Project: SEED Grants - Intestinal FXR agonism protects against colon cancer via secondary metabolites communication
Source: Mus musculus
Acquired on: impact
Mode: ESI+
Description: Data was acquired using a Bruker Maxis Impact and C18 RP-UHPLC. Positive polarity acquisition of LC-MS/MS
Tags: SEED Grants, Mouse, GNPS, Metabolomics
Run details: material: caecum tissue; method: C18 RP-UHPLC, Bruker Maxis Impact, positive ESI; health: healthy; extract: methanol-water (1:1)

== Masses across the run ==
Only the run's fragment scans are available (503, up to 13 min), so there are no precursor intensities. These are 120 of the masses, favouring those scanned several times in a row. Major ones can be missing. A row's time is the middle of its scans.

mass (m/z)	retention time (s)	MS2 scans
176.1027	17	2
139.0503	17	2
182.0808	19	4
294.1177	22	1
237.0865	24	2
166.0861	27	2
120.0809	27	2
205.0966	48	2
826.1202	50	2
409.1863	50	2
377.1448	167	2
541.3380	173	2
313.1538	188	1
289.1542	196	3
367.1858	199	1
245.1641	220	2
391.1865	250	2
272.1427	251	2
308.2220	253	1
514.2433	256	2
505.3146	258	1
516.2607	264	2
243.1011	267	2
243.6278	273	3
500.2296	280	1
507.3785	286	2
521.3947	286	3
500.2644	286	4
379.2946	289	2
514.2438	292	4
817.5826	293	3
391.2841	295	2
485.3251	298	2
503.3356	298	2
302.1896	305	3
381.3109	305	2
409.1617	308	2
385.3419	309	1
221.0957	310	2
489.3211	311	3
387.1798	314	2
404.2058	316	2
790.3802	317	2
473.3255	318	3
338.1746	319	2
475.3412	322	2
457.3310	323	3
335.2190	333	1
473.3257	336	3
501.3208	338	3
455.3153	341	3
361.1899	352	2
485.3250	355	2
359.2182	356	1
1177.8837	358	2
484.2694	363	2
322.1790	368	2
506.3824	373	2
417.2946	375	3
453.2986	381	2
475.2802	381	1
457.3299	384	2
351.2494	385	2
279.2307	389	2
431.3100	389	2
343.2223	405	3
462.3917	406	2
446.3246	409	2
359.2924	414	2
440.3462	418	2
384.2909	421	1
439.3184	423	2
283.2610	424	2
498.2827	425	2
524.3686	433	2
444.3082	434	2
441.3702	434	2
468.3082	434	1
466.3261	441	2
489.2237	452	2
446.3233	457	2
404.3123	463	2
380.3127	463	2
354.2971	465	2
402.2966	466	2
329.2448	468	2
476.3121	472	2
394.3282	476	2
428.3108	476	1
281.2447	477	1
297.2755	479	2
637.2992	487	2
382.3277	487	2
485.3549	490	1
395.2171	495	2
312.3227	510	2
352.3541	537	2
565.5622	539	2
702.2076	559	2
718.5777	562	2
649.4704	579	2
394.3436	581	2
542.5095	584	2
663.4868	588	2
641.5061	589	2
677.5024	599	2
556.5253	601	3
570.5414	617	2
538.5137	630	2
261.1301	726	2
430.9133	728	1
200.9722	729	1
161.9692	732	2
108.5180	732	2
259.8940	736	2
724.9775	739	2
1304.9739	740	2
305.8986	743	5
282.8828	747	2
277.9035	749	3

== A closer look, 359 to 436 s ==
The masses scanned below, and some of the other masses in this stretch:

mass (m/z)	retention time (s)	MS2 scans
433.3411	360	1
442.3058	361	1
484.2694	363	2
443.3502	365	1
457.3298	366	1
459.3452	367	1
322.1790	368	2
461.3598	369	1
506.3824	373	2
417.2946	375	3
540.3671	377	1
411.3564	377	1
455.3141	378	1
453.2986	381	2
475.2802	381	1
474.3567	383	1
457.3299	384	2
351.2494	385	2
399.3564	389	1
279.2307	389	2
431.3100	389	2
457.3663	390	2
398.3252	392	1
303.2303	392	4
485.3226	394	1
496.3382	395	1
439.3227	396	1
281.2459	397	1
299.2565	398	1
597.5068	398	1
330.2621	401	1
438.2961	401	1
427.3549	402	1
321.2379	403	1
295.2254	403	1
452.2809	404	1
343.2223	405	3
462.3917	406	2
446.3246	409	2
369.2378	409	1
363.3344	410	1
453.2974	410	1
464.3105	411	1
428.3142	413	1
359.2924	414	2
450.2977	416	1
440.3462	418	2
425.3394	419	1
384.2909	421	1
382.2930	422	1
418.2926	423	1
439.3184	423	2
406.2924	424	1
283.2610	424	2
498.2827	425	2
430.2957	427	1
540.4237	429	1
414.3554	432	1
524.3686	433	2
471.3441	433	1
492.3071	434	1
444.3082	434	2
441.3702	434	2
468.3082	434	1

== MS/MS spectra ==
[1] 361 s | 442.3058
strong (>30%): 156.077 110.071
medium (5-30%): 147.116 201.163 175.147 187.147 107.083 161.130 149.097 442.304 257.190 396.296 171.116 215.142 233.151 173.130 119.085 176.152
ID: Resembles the [M+H]+ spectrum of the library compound (CC12CCC(O)CC1=CCC1C2CCC2(C)C(NC(Cc3cnc[nH]3)C(=O)O)CCC12, m/z 428.2908); the precursor differs by +CH2. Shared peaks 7, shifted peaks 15. Ion C26H40N3O3+, neutral C26H39N3O3. The link is tentative.
Peak assignments:
107.083 C3H11N2O2+
110.071 C5H8N3+
119.085 C9H11+
147.116 C11H15+
156.077 C6H10N3O2+
161.130 C12H17+
171.116 C13H15+
173.130 C13H17+
175.147 C13H19+
187.147 C14H19+
201.163 C15H21+
396.296 C25H38N3O+ (loss of CH2O2)
442.304 precursor

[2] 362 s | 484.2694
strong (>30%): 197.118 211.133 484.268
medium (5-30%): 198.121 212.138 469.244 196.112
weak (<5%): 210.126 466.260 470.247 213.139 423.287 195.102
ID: Tentative composition C21H43NO9P+. This scan alone may not settle the call.
Peak assignments:
196.112 C14H14N+
197.118 C11H17O3+
211.133 C12H19O3+
484.268 precursor

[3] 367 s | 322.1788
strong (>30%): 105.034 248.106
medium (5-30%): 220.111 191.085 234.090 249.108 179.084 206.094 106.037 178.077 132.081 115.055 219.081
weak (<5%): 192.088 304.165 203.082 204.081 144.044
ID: Composition C21H24NO2+; not identified further.
Peak assignments:
105.034 C7H5O+
115.055 C9H7+
132.081 C9H10N+
179.084 C14H11+
191.085 C15H11+
206.094 C15H12N+
219.081 C16H11O+
220.111 C16H14N+
234.090 C16H12NO+ (loss of C5H12O)
248.106 C17H14NO+ (loss of C4H10O)

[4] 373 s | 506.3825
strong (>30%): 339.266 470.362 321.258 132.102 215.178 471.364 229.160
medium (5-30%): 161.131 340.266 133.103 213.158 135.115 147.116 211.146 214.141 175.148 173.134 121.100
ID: Composition C30H52NO5+; not identified further. Class: Steroids and steroid derivatives.
Peak assignments:
121.100 C9H13+
132.102 C6H14NO2+
135.115 C10H15+
147.116 C11H15+
161.131 C12H17+
173.134 C13H17+
175.148 C13H19+
211.146 C16H19+
214.141 C11H20NO3+
215.178 C16H23+
229.160 C16H21O+
470.362 C30H48NO3+ (loss of 2 H2O)

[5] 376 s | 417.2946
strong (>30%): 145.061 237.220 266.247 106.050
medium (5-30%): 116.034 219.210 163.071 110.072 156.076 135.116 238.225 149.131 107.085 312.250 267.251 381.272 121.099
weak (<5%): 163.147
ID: C21H41N2O6+; most likely C21H40N2O6 as [M+H]+. No structure assigned.
Candidates for C21H40N2O6 [M+H]+, with the chance of each:
CCCCCCCCCCCCCC(O)CC(=O)NCC(=O)NC(CO)C(=O)O (in silico): 17%
CC(C)CCCCCCCCCCC(O)CC(=O)NCC(=O)NC(CO)C(=O)O (in silico): 5%
not listed: 78%
Peak assignments:
106.050 C3H8NO3+
107.085 C8H11+
116.034 C4H6NO3+
135.116 C10H15+
145.061 C5H9N2O3+
149.131 C11H17+
163.071 C5H11N2O4+
163.147 C12H19+
219.210 C16H27+
237.220 C16H29O+
266.247 C17H32NO+
312.250 C18H34NO3+
381.272 C21H37N2O4+ (loss of 2 H2O)

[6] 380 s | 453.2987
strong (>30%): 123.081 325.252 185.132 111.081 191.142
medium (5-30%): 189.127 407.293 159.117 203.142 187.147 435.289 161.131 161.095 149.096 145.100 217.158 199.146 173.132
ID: C29H41O4+; most likely C29H40O4 as [M+H]+. No structure assigned.
Peak assignments:
111.081 C7H11O+
123.081 C8H11O+
145.100 C11H13+
149.096 C10H13O+
159.117 C12H15+
161.095 C11H13O+
161.131 C12H17+
173.132 C13H17+
185.132 C14H17+
187.147 C14H19+
189.127 C13H17O+
191.142 C13H19O+
199.146 C15H19+
203.142 C14H19O+
217.158 C15H21O+
325.252 C23H33O+
407.293 C28H39O2+ (loss of CH2O2)
435.289 C29H39O3+ (loss of H2O)

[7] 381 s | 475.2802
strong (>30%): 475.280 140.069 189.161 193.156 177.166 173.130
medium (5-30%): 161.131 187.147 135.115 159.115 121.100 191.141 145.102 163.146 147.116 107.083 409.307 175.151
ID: Comes out with scan 6, and together they fit one molecule, C29H40O4, as [M+H]+ there and [M+Na]+ here. Going by this scan only: No confident formula. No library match.

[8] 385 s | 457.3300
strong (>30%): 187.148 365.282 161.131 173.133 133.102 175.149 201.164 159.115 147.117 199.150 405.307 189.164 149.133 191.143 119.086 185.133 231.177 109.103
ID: C29H45O4+; most likely C29H44O4 as [M+H]+. No structure assigned.
Peak assignments:
119.086 C9H11+
133.102 C10H13+
147.117 C11H15+
149.133 C11H17+
159.115 C12H15+
161.131 C12H17+
173.133 C13H17+
175.149 C13H19+
185.133 C14H17+
187.148 C14H19+
189.164 C14H21+
191.143 C13H19O+
199.150 C15H19+
201.164 C15H21+
365.282 C26H37O+ (loss of C3H8O3)

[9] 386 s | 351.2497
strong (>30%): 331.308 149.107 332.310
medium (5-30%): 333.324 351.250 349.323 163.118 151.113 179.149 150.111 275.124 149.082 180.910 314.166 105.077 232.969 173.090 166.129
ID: Composition C19H36NaO4+; not identified further. Another ion of the same compound would help confirm this. Much of the strong signal is not assigned to this ion.

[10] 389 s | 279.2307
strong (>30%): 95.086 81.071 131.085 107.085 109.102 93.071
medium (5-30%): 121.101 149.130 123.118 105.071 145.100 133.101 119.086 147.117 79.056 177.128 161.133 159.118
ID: Probably FA 18:3, C18H30O2, as [M+H]+.
Peak assignments:
79.056 C6H7+
81.071 C6H9+
93.071 C7H9+
95.086 C7H11+
105.071 C8H9+
107.085 C8H11+
109.102 C8H13+
119.086 C9H11+
121.101 C9H13+
123.118 C9H15+
131.085 C10H11+
133.101 C10H13+
145.100 C11H13+
147.117 C11H15+
161.133 C12H17+
177.128 C12H17O+

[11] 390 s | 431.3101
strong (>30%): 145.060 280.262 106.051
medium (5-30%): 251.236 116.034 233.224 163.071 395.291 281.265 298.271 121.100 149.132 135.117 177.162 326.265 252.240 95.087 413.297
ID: Tentatively N-3-hydroxy-13-methyl-hexadecanoyl glycyl-serine, CC(C)CCCCCCCCCCCC(O)CC(=O)NCC(=O)NC(CO)C(=O)O or a related isomer (C22H42N2O6, [M+H]+). Class: Carboxylic acids and derivatives.
Peak assignments:
106.051 C3H8NO3+
116.034 C4H6NO3+
121.100 C9H13+
135.117 C10H15+
145.060 C5H9N2O3+
149.132 C11H17+
163.071 C5H11N2O4+
177.162 C13H21+
251.236 C17H31O+
280.262 C18H34NO+
298.271 C18H36NO2+
326.265 C19H36NO3+
395.291 C22H39N2O4+ (loss of 2 H2O)
413.297 C22H41N2O5+ (loss of H2O)

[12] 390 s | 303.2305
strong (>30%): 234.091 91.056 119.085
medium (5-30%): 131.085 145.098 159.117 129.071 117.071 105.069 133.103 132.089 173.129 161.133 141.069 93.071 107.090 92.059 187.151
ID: Composition C20H31O2+; not identified further. Much of the strong signal is not assigned to this ion.

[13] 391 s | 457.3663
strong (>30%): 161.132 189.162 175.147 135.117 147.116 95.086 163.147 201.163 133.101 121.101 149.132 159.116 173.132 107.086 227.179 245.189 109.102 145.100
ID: Composition C30H49O3+; not identified further. This scan alone may not settle the call.
Candidates for C30H48O3 [M+H]+, with the chance of each:
Soyasapogenol E, CC1(C)CC(=O)C2(C)CCC3(C)C(=CCC4C5(C)CCC(O)C(C)(CO)C5CCC43C)C2C1: 6%
CC12COC(C1)C1(C)CCC3(C)C(=CCC4C5(C)CCC(O)C(C)(CO)C5CCC43C)C1C2: 4%
CC1C(=O)CCC2C1(C)CCC1C2(C)CCC2(C)C3CC(C)(CO)CCC3(C=O)CCC12C: 3%
not listed: 87%
Peak assignments:
95.086 C7H11+
107.086 C8H11+
109.102 C8H13+
121.101 C9H13+
133.101 C10H13+
135.117 C10H15+
145.100 C11H13+
147.116 C11H15+
149.132 C11H17+
159.116 C12H15+
161.132 C12H17+
163.147 C12H19+
173.132 C13H17+
175.147 C13H19+
189.162 C14H21+
201.163 C15H21+
227.179 C17H23+
245.189 C17H25O+

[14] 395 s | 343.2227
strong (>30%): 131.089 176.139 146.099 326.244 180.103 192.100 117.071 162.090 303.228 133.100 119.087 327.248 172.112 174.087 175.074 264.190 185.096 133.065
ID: No confident formula. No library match.

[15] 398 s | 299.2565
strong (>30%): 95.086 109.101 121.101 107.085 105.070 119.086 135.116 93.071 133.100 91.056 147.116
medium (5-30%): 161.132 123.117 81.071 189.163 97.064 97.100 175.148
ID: Tentatively the lipid FA 18:1;O (C18H34O3, [M+H]+).
Peak assignments:
81.071 C6H9+
91.056 C7H7+
93.071 C7H9+
95.086 C7H11+
97.064 C6H9O+
97.100 C7H13+
105.070 C8H9+
107.085 C8H11+
109.101 C8H13+
119.086 C9H11+
121.101 C9H13+
123.117 C9H15+
133.100 C10H13+
135.116 C10H15+
147.116 C11H15+
161.132 C12H17+

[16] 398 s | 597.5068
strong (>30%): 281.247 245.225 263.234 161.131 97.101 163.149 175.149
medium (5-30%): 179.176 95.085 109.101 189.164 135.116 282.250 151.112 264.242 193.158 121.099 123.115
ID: Comes out with scan 15, and the two masses fit one molecule, C18H34O3, as [M+H]+ there and [2M+H]+ here. The ion is then C36H69O6+.
Peak assignments:
95.085 C7H11+
97.101 C7H13+
109.101 C8H13+
121.099 C9H13+
123.115 C9H15+
135.116 C10H15+
151.112 C10H15O+
161.131 C12H17+
163.149 C12H19+
175.149 C13H19+
189.164 C14H21+
193.158 C13H21O+
245.225 C18H29+
263.234 C18H31O+
281.247 C18H33O2+

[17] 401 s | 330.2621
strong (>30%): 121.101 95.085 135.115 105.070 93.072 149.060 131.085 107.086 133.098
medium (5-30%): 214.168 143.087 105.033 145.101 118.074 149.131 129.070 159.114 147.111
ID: Tentative composition C18H36NO4+. This scan alone may not settle the call.
Peak assignments:
95.085 C7H11+
105.033 C7H5O+
105.070 C8H9+
107.086 C8H11+
121.101 C9H13+
129.070 C10H9+
131.085 C10H11+
135.115 C10H15+
143.087 C11H11+
145.101 C11H13+
149.060 C9H9O2+
149.131 C11H17+

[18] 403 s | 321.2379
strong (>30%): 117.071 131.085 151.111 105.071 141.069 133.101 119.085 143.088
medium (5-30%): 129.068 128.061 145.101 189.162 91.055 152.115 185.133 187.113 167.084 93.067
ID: Low-mass fragments fit 145.101 C11H13+. No confident formula. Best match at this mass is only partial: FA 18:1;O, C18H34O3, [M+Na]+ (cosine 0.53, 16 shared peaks).

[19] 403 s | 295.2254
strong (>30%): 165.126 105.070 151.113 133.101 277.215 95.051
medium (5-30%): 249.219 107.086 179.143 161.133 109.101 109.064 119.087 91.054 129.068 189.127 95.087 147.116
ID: Composition C18H31O3+; not identified further. Class: Fatty Acyls.
Peak assignments:
91.054 C7H7+
95.051 C6H7O+
95.087 C7H11+
105.070 C8H9+
107.086 C8H11+
109.064 C7H9O+
109.101 C8H13+
129.068 C10H9+
133.101 C10H13+
147.116 C11H15+
151.113 C10H15O+
161.133 C12H17+
165.126 C11H17O+
179.143 C12H19O+
249.219 C17H29O+ (loss of CH2O2)
277.215 C18H29O2+ (loss of H2O)

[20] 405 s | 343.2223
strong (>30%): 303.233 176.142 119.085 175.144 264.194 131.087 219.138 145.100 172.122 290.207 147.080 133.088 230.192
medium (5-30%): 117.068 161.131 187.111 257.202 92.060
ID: No confident formula. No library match.

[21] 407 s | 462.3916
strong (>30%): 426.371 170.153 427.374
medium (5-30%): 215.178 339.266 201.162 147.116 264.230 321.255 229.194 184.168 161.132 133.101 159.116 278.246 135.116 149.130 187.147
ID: C29H52NO3+; most likely C29H51NO3 as [M+H]+. No structure assigned. Class: Steroids and steroid derivatives.
Peak assignments:
133.101 C10H13+
135.116 C10H15+
147.116 C11H15+
149.130 C11H17+
159.116 C12H15+
161.132 C12H17+
170.153 C10H20NO+
184.168 C11H22NO+
187.147 C14H19+
201.162 C15H21+
215.178 C16H23+
229.194 C17H25+
264.230 C17H30NO+
278.246 C18H32NO+
426.371 C29H48NO+ (loss of 2 H2O)

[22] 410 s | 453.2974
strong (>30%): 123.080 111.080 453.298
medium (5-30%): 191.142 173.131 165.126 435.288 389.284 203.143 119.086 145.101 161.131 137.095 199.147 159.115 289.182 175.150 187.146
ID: Composition C29H41O4+; not identified further.
Peak assignments:
111.080 C7H11O+
119.086 C9H11+
123.080 C8H11O+
137.095 C9H13O+
145.101 C11H13+
159.115 C12H15+
161.131 C12H17+
165.126 C11H17O+
173.131 C13H17+
187.146 C14H19+
191.142 C13H19O+
199.147 C15H19+
203.143 C14H19O+
289.182 C18H25O3+
389.284 C28H37O+ (loss of CH2O2 + H2O)
435.288 C29H39O3+ (loss of H2O)
453.298 precursor

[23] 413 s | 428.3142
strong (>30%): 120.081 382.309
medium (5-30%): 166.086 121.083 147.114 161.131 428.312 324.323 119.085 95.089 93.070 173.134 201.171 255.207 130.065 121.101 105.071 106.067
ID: Probably FA 18:2 amide of phenylalanine, C27H41NO3, as [M+H]+.
Peak assignments:
93.070 C7H9+
105.071 C8H9+
119.085 C9H11+
120.081 C8H10N+
121.101 C9H13+
130.065 C9H8N+
161.131 C12H17+
166.086 C9H12NO2+
382.309 C26H40NO+ (loss of CH2O2)
428.312 precursor

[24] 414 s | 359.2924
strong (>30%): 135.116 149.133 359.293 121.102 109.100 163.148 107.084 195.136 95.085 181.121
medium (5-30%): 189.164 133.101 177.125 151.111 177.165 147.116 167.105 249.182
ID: Putatively Lithocholic acid (C24H40O3, [M+H-H2O]+): CC(CCC(=O)O)C1CCC2C3CCC4CC(O)CCC4(C)C3CCC12C. (Steroids and steroid derivatives).
Peak assignments:
95.085 C7H11+
107.084 C8H11+
109.100 C8H13+
121.102 C9H13+
133.101 C10H13+
135.116 C10H15+
147.116 C11H15+
149.133 C11H17+
151.111 C10H15O+
163.148 C12H19+
167.105 C10H15O2+
177.165 C13H21+
181.121 C11H17O2+
189.164 C14H21+
195.136 C12H19O2+
249.182 C16H25O2+
359.293 precursor

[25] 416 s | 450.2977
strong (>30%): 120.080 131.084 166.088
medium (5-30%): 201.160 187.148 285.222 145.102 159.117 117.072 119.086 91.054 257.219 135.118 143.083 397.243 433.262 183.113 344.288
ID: Comes out with scan 23, and the two masses fit one molecule, C27H41NO3, as [M+H]+ there and [M+Na]+ here. Tentatively the lipid FA 18:2 amide of phenylalanine (C27H41NO3, [M+Na]+). Another ion of the same compound would help confirm this.
Peak assignments:
91.054 C7H7+
119.086 C9H11+
120.080 C8H10N+
145.102 C11H13+
159.117 C12H15+
166.088 C9H12NO2+
187.148 C14H19+
285.222 C20H29O+

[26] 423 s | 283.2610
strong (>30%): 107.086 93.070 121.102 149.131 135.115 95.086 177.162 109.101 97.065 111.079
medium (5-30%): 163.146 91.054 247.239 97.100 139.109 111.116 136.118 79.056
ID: C18H35O2+; most likely C18H34O2 as [M+H]+. No structure assigned.
Peak assignments:
91.054 C7H7+
93.070 C7H9+
95.086 C7H11+
97.065 C6H9O+
97.100 C7H13+
107.086 C8H11+
109.101 C8H13+
111.079 C7H11O+
111.116 C8H15+
121.102 C9H13+
149.131 C11H17+
247.239 C18H31+ (loss of 2 H2O)

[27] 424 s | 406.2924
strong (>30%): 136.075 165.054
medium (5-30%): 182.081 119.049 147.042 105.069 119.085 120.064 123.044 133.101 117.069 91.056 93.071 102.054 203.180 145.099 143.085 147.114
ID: Tentative: Tyr-C15:0 (C24H39NO4, [M+H]+), CCCCCCCCCCCCCCC(=O)NC(Cc1ccc(O)cc1)C(=O)O, or a close isomer. The spectrum does not place double bonds or branches. (Organic acids and derivatives > Carboxylic acids and derivatives).
Peak assignments:
91.056 C7H7+
119.049 C8H7O+
123.044 C7H7O2+
136.075 C8H10NO+
147.042 C9H7O2+
165.054 C9H9O3+
182.081 C9H12NO3+

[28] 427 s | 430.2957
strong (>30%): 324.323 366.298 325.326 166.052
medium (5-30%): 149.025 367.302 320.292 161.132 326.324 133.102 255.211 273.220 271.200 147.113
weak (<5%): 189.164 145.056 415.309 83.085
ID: C23H44NO4S+; most likely C23H43NO4S as [M+H]+. No structure assigned. Class: Carboxylic acids and derivatives.
Peak assignments:
83.085 C6H11+
133.102 C10H13+
149.025 C5H9O3S+
161.132 C12H17+
166.052 C5H12NO3S+
189.164 C14H21+
320.292 C21H38NO+
324.323 C21H42NO+
366.298 C22H40NO3+ (loss of CH4OS)

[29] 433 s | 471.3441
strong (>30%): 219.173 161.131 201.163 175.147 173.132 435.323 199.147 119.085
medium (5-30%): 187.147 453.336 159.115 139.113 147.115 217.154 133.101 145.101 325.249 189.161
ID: C30H47O4+; most likely C30H46O4 as [M+H]+. No structure assigned.
Candidates for C30H46O4 [M+H]+, with the chance of each:
C=C(C)C1CCC2(C(=O)O)CCC3(C)C(CCC4C5(C)CCC(=O)C(C)(C)C5C(O)CC43C)C12: 29%
Gypsogenin, CC1(C)CCC2(C(=O)O)CCC3(C)C(=CCC4C5(C)CCC(O)C(C)(C=O)C5CCC43C)C2C1: 5%
C=C(C)C1CCC2(C(=O)O)CCC3(C)C(CCC4C5(C)CCC(=O)C(C)(CO)C5CCC43C)C12: 5%
triptotritepenonic acid A, CC1(C(=O)O)CC(O)C2(C)CCC3(C)C(=CCC4C5(C)CCC(=O)C(C)(C)C5CCC43C)C2C1: 4%
not listed: 57%
Peak assignments:
119.085 C9H11+
133.101 C10H13+
139.113 C9H15O+
145.101 C11H13+
147.115 C11H15+
159.115 C12H15+
161.131 C12H17+
173.132 C13H17+
175.147 C13H19+
187.147 C14H19+
189.161 C14H21+
199.147 C15H19+
201.163 C15H21+
219.173 C15H23O+
325.249 C23H33O+
435.323 C30H43O2+ (loss of 2 H2O)
453.336 C30H45O3+ (loss of H2O)

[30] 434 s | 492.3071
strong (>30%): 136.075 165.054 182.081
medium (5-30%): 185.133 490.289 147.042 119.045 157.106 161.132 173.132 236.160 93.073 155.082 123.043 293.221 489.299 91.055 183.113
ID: C31H41NO4, [M+H]+: FA 22:6 amide of tyrosine or an isomer (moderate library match). Belongs to N-acyl amide.
Peak assignments:
91.055 C7H7+
123.043 C7H7O2+
136.075 C8H10NO+
147.042 C9H7O2+
161.132 C12H17+
165.054 C9H9O3+
173.132 C13H17+
182.081 C9H12NO3+
185.133 C14H17+

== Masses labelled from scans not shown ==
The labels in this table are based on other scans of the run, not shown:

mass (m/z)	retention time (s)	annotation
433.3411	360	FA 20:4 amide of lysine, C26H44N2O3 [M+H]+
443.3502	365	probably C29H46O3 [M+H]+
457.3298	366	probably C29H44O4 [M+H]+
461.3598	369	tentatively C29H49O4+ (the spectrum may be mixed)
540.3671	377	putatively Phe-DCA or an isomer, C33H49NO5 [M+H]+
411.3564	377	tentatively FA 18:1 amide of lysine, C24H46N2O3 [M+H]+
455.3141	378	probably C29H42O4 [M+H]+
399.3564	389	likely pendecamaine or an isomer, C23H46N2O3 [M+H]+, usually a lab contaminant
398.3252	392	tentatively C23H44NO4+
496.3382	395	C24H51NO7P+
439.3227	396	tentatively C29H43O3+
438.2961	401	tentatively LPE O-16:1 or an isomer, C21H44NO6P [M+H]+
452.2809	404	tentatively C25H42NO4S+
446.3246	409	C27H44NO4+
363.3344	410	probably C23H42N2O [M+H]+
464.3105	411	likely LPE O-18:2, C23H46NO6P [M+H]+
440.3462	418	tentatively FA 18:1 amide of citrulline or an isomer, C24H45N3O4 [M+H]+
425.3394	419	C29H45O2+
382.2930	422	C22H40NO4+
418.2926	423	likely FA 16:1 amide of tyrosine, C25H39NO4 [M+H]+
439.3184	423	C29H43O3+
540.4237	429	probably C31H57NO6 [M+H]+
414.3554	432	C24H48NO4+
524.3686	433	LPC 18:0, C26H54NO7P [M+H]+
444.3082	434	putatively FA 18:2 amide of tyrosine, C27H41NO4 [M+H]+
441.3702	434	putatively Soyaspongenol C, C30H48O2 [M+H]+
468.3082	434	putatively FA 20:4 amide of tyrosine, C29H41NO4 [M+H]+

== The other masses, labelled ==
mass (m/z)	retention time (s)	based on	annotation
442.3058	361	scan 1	probably C26H39N3O3 [M+H]+
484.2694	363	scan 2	tentatively C21H43NO9P+
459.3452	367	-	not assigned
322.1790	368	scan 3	C21H24NO2+
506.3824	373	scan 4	C30H52NO5+
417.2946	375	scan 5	probably C21H40N2O6 [M+H]+
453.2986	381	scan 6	probably C29H40O4 [M+H]+
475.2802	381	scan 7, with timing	probably [M+Na]+ of the molecule that gives 453.2986 (C29H40O4)
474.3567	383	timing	probably [M+NH4]+ of the molecule that gives 457.3299 (C29H44O4)
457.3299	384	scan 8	probably C29H44O4 [M+H]+
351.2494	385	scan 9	probably C19H36NaO4+ (the spectrum may be mixed)
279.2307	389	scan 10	likely FA 18:3, C18H30O2 [M+H]+
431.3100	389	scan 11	tentatively N-3-hydroxy-13-methyl-hexadecanoyl glycyl-serine or an isomer, C22H42N2O6 [M+H]+
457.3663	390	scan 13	probably C30H49O3+
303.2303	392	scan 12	probably C20H31O2+ (the spectrum may be mixed)
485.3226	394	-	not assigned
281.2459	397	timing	probably [M+H-H2O]+ of the molecule that gives 299.2565 (tentatively FA 18:1;O)
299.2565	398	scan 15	tentatively FA 18:1;O, C18H34O3 [M+H]+
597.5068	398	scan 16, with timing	probably [2M+H]+ of the molecule that gives 299.2565 (tentatively FA 18:1;O)
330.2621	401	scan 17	tentatively C18H36NO4+
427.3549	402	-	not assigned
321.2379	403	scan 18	not assigned
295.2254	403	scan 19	C18H31O3+
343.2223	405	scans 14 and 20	not assigned
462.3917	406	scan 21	probably C29H51NO3 [M+H]+
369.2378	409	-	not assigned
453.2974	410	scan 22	C29H41O4+
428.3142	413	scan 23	likely FA 18:2 amide of phenylalanine, C27H41NO3 [M+H]+
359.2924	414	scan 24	putatively Lithocholic acid, C24H40O3 [M+H-H2O]+
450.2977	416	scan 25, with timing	probably [M+Na]+ of the molecule that gives 428.3142 (likely FA 18:2 amide of phenylalanine)
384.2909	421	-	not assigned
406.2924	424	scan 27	tentatively Tyr-C15:0 or an isomer, C24H39NO4 [M+H]+
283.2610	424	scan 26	probably C18H34O2 [M+H]+
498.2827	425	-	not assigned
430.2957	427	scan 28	probably C23H43NO4S [M+H]+
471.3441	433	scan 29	probably C30H46O4 [M+H]+
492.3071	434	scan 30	tentatively FA 22:6 amide of tyrosine or an isomer, C31H41NO4 [M+H]+

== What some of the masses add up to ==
- At 381 s, 2 masses probably come from one molecule, C29H40O4: 453.2986 [M+H]+ and 475.2802 [M+Na]+.
- At 384 s, 2 masses probably come from one molecule, C29H44O4: 457.3299 [M+H]+ and 474.3567 [M+NH4]+.
- At 398 s, 3 masses probably come from one molecule, tentatively FA 18:1;O (C18H34O3): 299.2565 [M+H]+, 281.2459 [M+H-H2O]+ and 597.5068 [2M+H]+.
- At 413 s, 2 masses probably come from one molecule, likely FA 18:2 amide of phenylalanine (C27H41NO3): 428.3142 [M+H]+ and 450.2977 [M+Na]+.